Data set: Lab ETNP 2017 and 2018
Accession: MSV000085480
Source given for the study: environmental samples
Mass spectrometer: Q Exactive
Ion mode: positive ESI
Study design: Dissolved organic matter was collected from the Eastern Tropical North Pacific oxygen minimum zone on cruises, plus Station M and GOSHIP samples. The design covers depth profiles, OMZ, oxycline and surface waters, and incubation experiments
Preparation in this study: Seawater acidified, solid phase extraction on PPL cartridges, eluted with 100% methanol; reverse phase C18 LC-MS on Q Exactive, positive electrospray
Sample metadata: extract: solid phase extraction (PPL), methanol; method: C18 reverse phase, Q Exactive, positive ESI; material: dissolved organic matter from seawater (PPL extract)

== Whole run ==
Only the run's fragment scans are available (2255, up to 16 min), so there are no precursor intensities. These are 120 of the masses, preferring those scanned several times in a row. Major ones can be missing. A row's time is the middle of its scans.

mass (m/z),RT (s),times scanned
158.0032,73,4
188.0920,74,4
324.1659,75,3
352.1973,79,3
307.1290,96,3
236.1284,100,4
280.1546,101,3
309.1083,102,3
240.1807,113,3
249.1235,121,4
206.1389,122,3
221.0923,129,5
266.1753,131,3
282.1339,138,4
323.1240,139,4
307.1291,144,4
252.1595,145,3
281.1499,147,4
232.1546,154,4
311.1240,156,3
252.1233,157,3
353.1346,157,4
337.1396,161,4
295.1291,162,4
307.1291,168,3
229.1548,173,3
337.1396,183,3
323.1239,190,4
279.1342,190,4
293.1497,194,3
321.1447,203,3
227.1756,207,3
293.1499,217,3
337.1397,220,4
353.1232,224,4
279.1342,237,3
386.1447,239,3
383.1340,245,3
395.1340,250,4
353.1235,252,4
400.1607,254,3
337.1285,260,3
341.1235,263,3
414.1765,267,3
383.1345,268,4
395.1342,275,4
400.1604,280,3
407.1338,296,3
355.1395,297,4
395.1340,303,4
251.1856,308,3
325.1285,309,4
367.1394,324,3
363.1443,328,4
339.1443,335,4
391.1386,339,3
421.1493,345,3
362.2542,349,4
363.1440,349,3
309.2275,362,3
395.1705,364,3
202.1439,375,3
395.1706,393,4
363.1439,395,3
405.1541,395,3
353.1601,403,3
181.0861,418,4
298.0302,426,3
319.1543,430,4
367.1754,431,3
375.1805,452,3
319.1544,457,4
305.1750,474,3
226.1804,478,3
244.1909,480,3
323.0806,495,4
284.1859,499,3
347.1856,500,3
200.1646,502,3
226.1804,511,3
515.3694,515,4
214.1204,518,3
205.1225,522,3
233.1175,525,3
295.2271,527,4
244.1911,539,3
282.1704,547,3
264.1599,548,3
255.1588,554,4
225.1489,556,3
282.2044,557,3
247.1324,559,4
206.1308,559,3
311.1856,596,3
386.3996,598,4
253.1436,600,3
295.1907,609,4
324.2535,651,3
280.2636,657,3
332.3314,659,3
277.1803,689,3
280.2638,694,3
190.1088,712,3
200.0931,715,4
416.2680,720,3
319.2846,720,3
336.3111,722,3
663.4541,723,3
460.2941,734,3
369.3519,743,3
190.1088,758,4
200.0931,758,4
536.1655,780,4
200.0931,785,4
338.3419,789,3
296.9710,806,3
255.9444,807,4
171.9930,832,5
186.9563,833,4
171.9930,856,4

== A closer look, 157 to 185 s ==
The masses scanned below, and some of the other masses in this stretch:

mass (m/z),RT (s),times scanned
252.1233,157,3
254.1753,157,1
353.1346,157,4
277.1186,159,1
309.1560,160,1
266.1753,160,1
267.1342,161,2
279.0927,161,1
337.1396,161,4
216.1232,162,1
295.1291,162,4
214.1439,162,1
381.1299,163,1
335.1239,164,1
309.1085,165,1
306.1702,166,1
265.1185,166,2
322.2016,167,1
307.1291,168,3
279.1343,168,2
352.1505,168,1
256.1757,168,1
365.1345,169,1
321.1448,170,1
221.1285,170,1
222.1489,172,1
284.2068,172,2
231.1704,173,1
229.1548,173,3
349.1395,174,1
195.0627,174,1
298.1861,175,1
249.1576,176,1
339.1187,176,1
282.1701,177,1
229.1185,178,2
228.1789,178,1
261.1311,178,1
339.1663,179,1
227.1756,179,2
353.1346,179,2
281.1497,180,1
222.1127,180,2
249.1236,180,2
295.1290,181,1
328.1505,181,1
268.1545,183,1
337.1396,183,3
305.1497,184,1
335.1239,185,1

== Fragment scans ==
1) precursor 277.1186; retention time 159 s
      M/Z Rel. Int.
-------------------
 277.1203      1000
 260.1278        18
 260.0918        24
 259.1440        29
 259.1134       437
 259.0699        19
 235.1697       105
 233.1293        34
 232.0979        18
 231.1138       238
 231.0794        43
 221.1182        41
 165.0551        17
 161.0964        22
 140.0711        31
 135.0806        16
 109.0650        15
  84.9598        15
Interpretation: C14H17N2O4+; most likely C14H16N2O4 as [M+H]+. No structure assigned.

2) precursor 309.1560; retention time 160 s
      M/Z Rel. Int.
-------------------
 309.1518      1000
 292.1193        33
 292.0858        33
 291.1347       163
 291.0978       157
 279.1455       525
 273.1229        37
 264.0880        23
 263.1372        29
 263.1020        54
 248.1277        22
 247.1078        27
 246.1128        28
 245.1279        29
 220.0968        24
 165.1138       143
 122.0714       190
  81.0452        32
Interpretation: Neutral losses: CH2O to 279.1455. Low-mass fragments fit 165.1138 C8H13N4+, 122.0714 C6H8N3+, 81.0452 C4H5N2+.

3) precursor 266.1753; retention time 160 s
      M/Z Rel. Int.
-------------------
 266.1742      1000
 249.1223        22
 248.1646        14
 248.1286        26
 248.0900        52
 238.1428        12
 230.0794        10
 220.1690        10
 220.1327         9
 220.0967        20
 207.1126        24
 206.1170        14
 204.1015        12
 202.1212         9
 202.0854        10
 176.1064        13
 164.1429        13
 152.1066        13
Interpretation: C15H24NO3+; most likely C15H23NO3 as [M+H]+. No structure assigned.

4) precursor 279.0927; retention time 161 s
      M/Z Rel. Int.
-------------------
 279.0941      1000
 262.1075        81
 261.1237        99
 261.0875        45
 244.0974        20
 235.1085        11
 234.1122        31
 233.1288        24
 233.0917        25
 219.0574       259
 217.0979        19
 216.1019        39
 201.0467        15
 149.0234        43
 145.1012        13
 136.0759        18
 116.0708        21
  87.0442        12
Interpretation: Best ion formula, uncertain: C18H16OP+.

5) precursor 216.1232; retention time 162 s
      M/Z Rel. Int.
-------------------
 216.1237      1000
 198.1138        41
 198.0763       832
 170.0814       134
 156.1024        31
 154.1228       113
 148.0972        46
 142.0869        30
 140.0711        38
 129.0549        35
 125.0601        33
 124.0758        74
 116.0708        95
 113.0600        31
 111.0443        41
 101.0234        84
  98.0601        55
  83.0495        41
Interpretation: C10H18NO4+; most likely C10H17NO4 as [M+H]+. No structure assigned.

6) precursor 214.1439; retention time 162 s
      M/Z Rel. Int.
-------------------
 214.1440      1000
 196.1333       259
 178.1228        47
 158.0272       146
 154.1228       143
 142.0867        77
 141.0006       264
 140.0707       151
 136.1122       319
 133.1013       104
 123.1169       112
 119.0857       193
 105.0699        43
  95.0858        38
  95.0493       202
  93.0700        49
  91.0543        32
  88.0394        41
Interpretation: C11H20NO3+; most likely C11H19NO3 as [M+H]+. No structure assigned. Confidence 0.85.
Peak assignments: 88.0394 C3H6NO2+ (loss of C8H14O); 91.0543 C7H7+; 93.0700 C7H9+ (loss of C4H11NO3); 95.0493 C6H7O+ (loss of C5H13NO2); 95.0858 C7H11+ (loss of C4H9NO3); 105.0699 C8H9+; 119.0857 C9H11+; 123.1169 C9H15+ (loss of C2H5NO3); 133.1013 C10H13+; 136.1122 C9H14N+ (loss of C2H6O3); 140.0707 C7H10NO2+ (loss of C4H10O); 142.0867 C7H12NO2+ (loss of C4H8O); 154.1228 C9H16NO+ (loss of C2H4O2); 178.1228 C11H16NO+ (loss of 2 H2O); 196.1333 C11H18NO2+ (loss of H2O); 214.1440 precursor

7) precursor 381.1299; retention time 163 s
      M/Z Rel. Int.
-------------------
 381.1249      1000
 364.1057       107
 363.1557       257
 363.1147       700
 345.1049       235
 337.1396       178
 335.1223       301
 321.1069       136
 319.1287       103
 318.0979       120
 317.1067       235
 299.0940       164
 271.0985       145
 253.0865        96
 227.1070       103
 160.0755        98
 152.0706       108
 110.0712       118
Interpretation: Neutral losses: CO2 to 337.1396. Low-mass fragments fit 160.0755 C10H10NO+, 152.0706 C8H10NO2+, 110.0712 C5H8N3+. Commonly read as 110.0712 (histidine immonium), though other structures fit.

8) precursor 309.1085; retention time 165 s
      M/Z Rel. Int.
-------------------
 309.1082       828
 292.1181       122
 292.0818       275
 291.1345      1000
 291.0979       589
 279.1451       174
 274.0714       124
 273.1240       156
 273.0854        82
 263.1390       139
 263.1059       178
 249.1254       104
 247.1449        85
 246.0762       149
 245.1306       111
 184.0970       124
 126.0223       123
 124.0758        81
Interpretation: Best ion formula, uncertain: C14H17N2O6+. This ion alone may not settle the call.

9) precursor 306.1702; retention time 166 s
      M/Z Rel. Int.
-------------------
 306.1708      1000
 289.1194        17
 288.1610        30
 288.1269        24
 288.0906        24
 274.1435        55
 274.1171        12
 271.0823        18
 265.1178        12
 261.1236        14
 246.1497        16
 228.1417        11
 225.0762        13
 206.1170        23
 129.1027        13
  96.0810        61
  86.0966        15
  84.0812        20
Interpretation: C17H24NO4+; most likely C17H23NO4 as [M+H]+. No structure assigned.

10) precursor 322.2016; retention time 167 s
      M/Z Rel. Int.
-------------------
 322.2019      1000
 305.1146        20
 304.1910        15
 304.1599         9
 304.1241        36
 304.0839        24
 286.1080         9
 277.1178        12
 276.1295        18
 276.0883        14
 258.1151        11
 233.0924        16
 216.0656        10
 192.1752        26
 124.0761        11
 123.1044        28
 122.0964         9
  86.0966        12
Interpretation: C18H28NO4+; most likely C18H27NO4 as [M+H]+. No structure assigned.

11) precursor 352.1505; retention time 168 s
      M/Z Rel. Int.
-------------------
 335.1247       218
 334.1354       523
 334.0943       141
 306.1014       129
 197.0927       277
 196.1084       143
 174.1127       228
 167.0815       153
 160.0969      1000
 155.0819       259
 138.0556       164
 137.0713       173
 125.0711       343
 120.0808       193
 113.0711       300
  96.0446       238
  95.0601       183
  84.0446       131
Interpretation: The ion is C16H22N3O6+. Confidence 0.91.
Peak assignments: 84.0446 C4H6NO+; 95.0601 C5H7N2+; 96.0446 C5H6NO+; 113.0711 C5H9N2O+; 120.0808 C8H10N+; 125.0711 C6H9N2O+; 137.0713 C7H9N2O+; 138.0556 C7H8NO2+; 155.0819 C7H11N2O2+ (loss of C9H11NO4); 160.0969 C7H14NO3+ (loss of C9H8N2O3); 167.0815 C8H11N2O2+ (loss of C8H11NO4); 174.1127 C8H16NO3+ (loss of C8H6N2O3); 196.1084 C9H14N3O2+ (loss of C7H8O4); 197.0927 C9H13N2O3+ (loss of C7H9NO3); 335.1247 C16H19N2O6+ (loss of NH3)

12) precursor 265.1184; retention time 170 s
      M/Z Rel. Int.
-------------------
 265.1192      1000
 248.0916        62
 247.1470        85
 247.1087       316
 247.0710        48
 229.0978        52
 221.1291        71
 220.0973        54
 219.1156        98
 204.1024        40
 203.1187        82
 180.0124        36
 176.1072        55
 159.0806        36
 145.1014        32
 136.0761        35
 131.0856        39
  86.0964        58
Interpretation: Best ion formula, uncertain: C13H17N2O4+. Confidence 0.75.
Peak assignments: 86.0964 C5H12N+ (loss of C8H5NO4); 131.0856 C10H11+ (loss of C3H6N2O4); 136.0761 C8H10NO+ (loss of C5H7NO3); 145.1014 C11H13+ (loss of C2H4N2O4); 159.0806 C11H11O+ (loss of C2H6N2O3); 176.1072 C11H14NO+ (loss of C2H3NO3); 203.1187 C12H15N2O+ (loss of CH2O3); 204.1024 C12H14NO2+ (loss of CH3NO2); 220.0973 C12H14NO3+ (loss of CH3NO); 221.1291 C12H17N2O2+ (loss of CO2); 229.0978 C13H13N2O2+ (loss of 2 H2O); 247.1087 C13H15N2O3+ (loss of H2O); 248.0916 C13H14NO4+ (loss of NH3); 265.1192 precursor

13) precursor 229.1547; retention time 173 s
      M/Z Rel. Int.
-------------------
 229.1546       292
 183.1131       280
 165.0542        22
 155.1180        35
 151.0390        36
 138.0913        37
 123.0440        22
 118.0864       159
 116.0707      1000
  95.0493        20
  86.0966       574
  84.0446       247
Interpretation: C11H21N2O3+; most likely C11H20N2O3 as [M+H]+. No structure assigned. Confidence 0.85. Likely class: Carboxylic acids and derivatives.
Peak assignments: 84.0446 C4H6NO+ (loss of C7H15NO2); 86.0966 C5H12N+ (loss of C6H9NO3); 116.0707 C5H10NO2+ (loss of C6H11NO); 118.0864 C5H12NO2+ (loss of C6H9NO); 183.1131 C9H15N2O2+ (loss of C2H6O); 229.1546 precursor

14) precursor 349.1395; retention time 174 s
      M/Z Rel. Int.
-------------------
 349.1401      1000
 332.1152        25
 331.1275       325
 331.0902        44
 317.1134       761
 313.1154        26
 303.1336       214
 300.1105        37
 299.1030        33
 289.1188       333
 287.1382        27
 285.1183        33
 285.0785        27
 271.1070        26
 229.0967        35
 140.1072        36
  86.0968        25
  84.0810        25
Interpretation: C17H21N2O6+; most likely C17H20N2O6 as [M+H]+. No structure assigned. Confidence 0.85.
Peak assignments: 140.1072 C8H14NO+; 229.0967 C13H13N2O2+ (loss of C4H8O4); 289.1188 C15H17N2O4+ (loss of C2H4O2); 299.1030 C16H15N2O4+; 303.1336 C16H19N2O4+ (loss of CH2O2); 317.1134 C16H17N2O5+ (loss of CH4O); 349.1401 precursor

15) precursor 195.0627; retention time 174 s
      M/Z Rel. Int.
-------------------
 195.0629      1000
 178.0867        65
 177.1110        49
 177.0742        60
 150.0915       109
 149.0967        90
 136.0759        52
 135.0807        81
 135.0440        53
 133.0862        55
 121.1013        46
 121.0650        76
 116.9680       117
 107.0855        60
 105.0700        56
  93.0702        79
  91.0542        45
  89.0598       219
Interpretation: Best ion formula, uncertain: C8H12NaO4+. This scan alone may not settle the call.

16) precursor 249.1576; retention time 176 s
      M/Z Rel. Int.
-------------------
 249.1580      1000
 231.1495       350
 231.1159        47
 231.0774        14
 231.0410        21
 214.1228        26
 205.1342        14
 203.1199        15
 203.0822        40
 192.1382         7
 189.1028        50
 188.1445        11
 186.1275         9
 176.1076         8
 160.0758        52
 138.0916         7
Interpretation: The ion is C12H22N2NaO2+. This ion alone may not settle the call.

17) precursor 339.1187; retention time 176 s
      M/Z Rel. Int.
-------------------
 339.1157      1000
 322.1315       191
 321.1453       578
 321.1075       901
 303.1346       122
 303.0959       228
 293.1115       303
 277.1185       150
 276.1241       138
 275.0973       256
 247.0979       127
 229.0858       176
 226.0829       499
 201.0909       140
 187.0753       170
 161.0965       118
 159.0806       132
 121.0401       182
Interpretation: The ion is C15H19N2O7+. This scan alone may not settle the call.

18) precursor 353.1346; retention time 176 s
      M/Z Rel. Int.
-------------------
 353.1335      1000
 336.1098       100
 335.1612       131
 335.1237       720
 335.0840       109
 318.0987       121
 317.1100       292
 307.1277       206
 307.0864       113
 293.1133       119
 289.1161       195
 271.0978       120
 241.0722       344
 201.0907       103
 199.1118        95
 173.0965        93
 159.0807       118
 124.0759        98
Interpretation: Best ion formula, uncertain: C16H21N2O7+. Confidence 0.53.
Peak assignments: 124.0759 C7H10NO+; 159.0807 C11H11O+ (loss of C5H10N2O6); 173.0965 C12H13O+ (loss of C4H8N2O6); 199.1118 C14H15O+ (loss of C2H6N2O6); 201.0907 C13H13O2+ (loss of C3H8N2O5); 289.1161 C12H19NO7+•; 293.1133 C14H17N2O5+ (loss of C2H4O2); 335.1237 C16H19N2O6+ (loss of H2O); 353.1335 precursor

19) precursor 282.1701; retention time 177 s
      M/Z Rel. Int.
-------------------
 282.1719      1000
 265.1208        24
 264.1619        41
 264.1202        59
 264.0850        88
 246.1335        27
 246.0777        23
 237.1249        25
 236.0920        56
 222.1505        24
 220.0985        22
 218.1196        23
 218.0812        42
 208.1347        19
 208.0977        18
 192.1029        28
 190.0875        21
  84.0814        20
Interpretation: C15H24NO4+; most likely C15H23NO4 as [M+H]+. No structure assigned.

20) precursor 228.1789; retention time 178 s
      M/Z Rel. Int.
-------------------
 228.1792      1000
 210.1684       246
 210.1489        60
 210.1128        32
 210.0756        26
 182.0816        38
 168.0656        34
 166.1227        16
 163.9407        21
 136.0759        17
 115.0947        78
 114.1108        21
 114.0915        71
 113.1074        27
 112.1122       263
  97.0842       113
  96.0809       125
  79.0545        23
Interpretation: The ion is C12H23N2O2+. What was isolated is the M+1 isotope of that ion. Confidence 0.97.

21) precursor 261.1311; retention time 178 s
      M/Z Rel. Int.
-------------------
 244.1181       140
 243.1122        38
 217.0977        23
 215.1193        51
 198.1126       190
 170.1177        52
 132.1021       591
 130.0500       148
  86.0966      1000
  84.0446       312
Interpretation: Low-mass fragments fit 170.1177 C9H16NO2+, 132.1021 C6H14NO2+, 86.0966 C5H12N+, 84.0446 C4H6NO+. Commonly read as 86.0966 (leucine or isoleucine immonium), 84.0446 (glutamate or glutamine fragment), though other structures fit.

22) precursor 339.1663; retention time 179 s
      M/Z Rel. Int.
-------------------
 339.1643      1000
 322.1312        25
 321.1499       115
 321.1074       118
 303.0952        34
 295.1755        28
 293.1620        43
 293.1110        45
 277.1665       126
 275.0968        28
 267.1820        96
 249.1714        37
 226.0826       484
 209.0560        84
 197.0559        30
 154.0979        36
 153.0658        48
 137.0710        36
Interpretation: Ranked ion formulas (unconfirmed): C15H23N4O5+, score 0.48. Low-mass fragments fit 154.0979 C7H12N3O+, 153.0658 C7H9N2O2+, 137.0710 C7H9N2O+.

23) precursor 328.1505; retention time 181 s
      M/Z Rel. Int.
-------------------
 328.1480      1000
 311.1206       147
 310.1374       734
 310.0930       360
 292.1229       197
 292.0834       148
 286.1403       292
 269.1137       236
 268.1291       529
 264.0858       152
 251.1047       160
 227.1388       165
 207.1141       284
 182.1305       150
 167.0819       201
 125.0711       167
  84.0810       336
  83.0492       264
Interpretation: Neutral losses: C2H2O to 286.1403, C2H4O2 to 268.1291, C8H13NO5 to 125.0711. Low-mass fragments fit 167.0819 C8H11N2O2+, 125.0711 C6H9N2O+, 84.0810 C5H10N+, 83.0492 C5H7O+. Commonly read as 84.0810 (lysine or pipecolate immonium), though other structures fit.

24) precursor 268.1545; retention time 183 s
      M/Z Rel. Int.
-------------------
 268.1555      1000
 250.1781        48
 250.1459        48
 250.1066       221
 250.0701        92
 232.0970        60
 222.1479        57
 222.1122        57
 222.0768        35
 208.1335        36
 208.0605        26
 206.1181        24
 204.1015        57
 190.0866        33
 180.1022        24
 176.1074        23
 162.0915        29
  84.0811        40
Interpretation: The ion is C14H22NO4+.

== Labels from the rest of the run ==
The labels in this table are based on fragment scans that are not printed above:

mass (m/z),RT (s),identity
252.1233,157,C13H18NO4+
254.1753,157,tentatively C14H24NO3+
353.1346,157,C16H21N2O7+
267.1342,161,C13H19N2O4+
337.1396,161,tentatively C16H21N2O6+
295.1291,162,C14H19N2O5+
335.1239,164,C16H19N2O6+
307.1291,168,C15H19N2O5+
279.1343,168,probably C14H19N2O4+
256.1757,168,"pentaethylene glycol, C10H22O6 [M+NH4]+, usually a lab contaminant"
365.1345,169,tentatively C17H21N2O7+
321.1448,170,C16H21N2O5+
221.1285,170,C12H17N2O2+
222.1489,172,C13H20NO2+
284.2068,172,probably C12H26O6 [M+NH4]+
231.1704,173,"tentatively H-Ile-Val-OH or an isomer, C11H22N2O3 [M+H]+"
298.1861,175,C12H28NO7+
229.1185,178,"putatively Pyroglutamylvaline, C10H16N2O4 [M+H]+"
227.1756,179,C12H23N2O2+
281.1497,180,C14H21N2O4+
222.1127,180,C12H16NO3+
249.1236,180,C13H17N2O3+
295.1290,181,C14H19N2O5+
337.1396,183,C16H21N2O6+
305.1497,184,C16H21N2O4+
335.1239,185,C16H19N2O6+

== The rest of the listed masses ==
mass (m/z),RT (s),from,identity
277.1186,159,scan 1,probably C14H16N2O4 [M+H]+
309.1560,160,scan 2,unknown
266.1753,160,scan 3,probably C15H23NO3 [M+H]+
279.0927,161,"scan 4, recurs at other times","tentatively C18H16OP+ (perhaps background, or a peak's tail)"
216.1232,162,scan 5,probably C10H17NO4 [M+H]+
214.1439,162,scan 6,probably C11H19NO3 [M+H]+
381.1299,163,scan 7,unknown
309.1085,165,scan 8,tentatively C14H17N2O6+
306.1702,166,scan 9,probably C17H23NO4 [M+H]+
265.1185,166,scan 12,tentatively C13H17N2O4+
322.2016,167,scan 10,probably C18H27NO4 [M+H]+
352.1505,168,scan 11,C16H22N3O6+
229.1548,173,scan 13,probably C11H20N2O3 [M+H]+
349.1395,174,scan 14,probably C17H20N2O6 [M+H]+
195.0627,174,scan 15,tentatively C8H12NaO4+
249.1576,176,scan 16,probably C12H22N2NaO2+
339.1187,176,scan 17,probably C15H19N2O7+
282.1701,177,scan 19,probably C15H23NO4 [M+H]+
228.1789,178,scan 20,perhaps an isotope peak of C12H23N2O2+
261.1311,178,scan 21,unknown
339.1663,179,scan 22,unknown
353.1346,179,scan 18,tentatively C16H21N2O7+
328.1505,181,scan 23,unknown
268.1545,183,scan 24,probably C14H22NO4+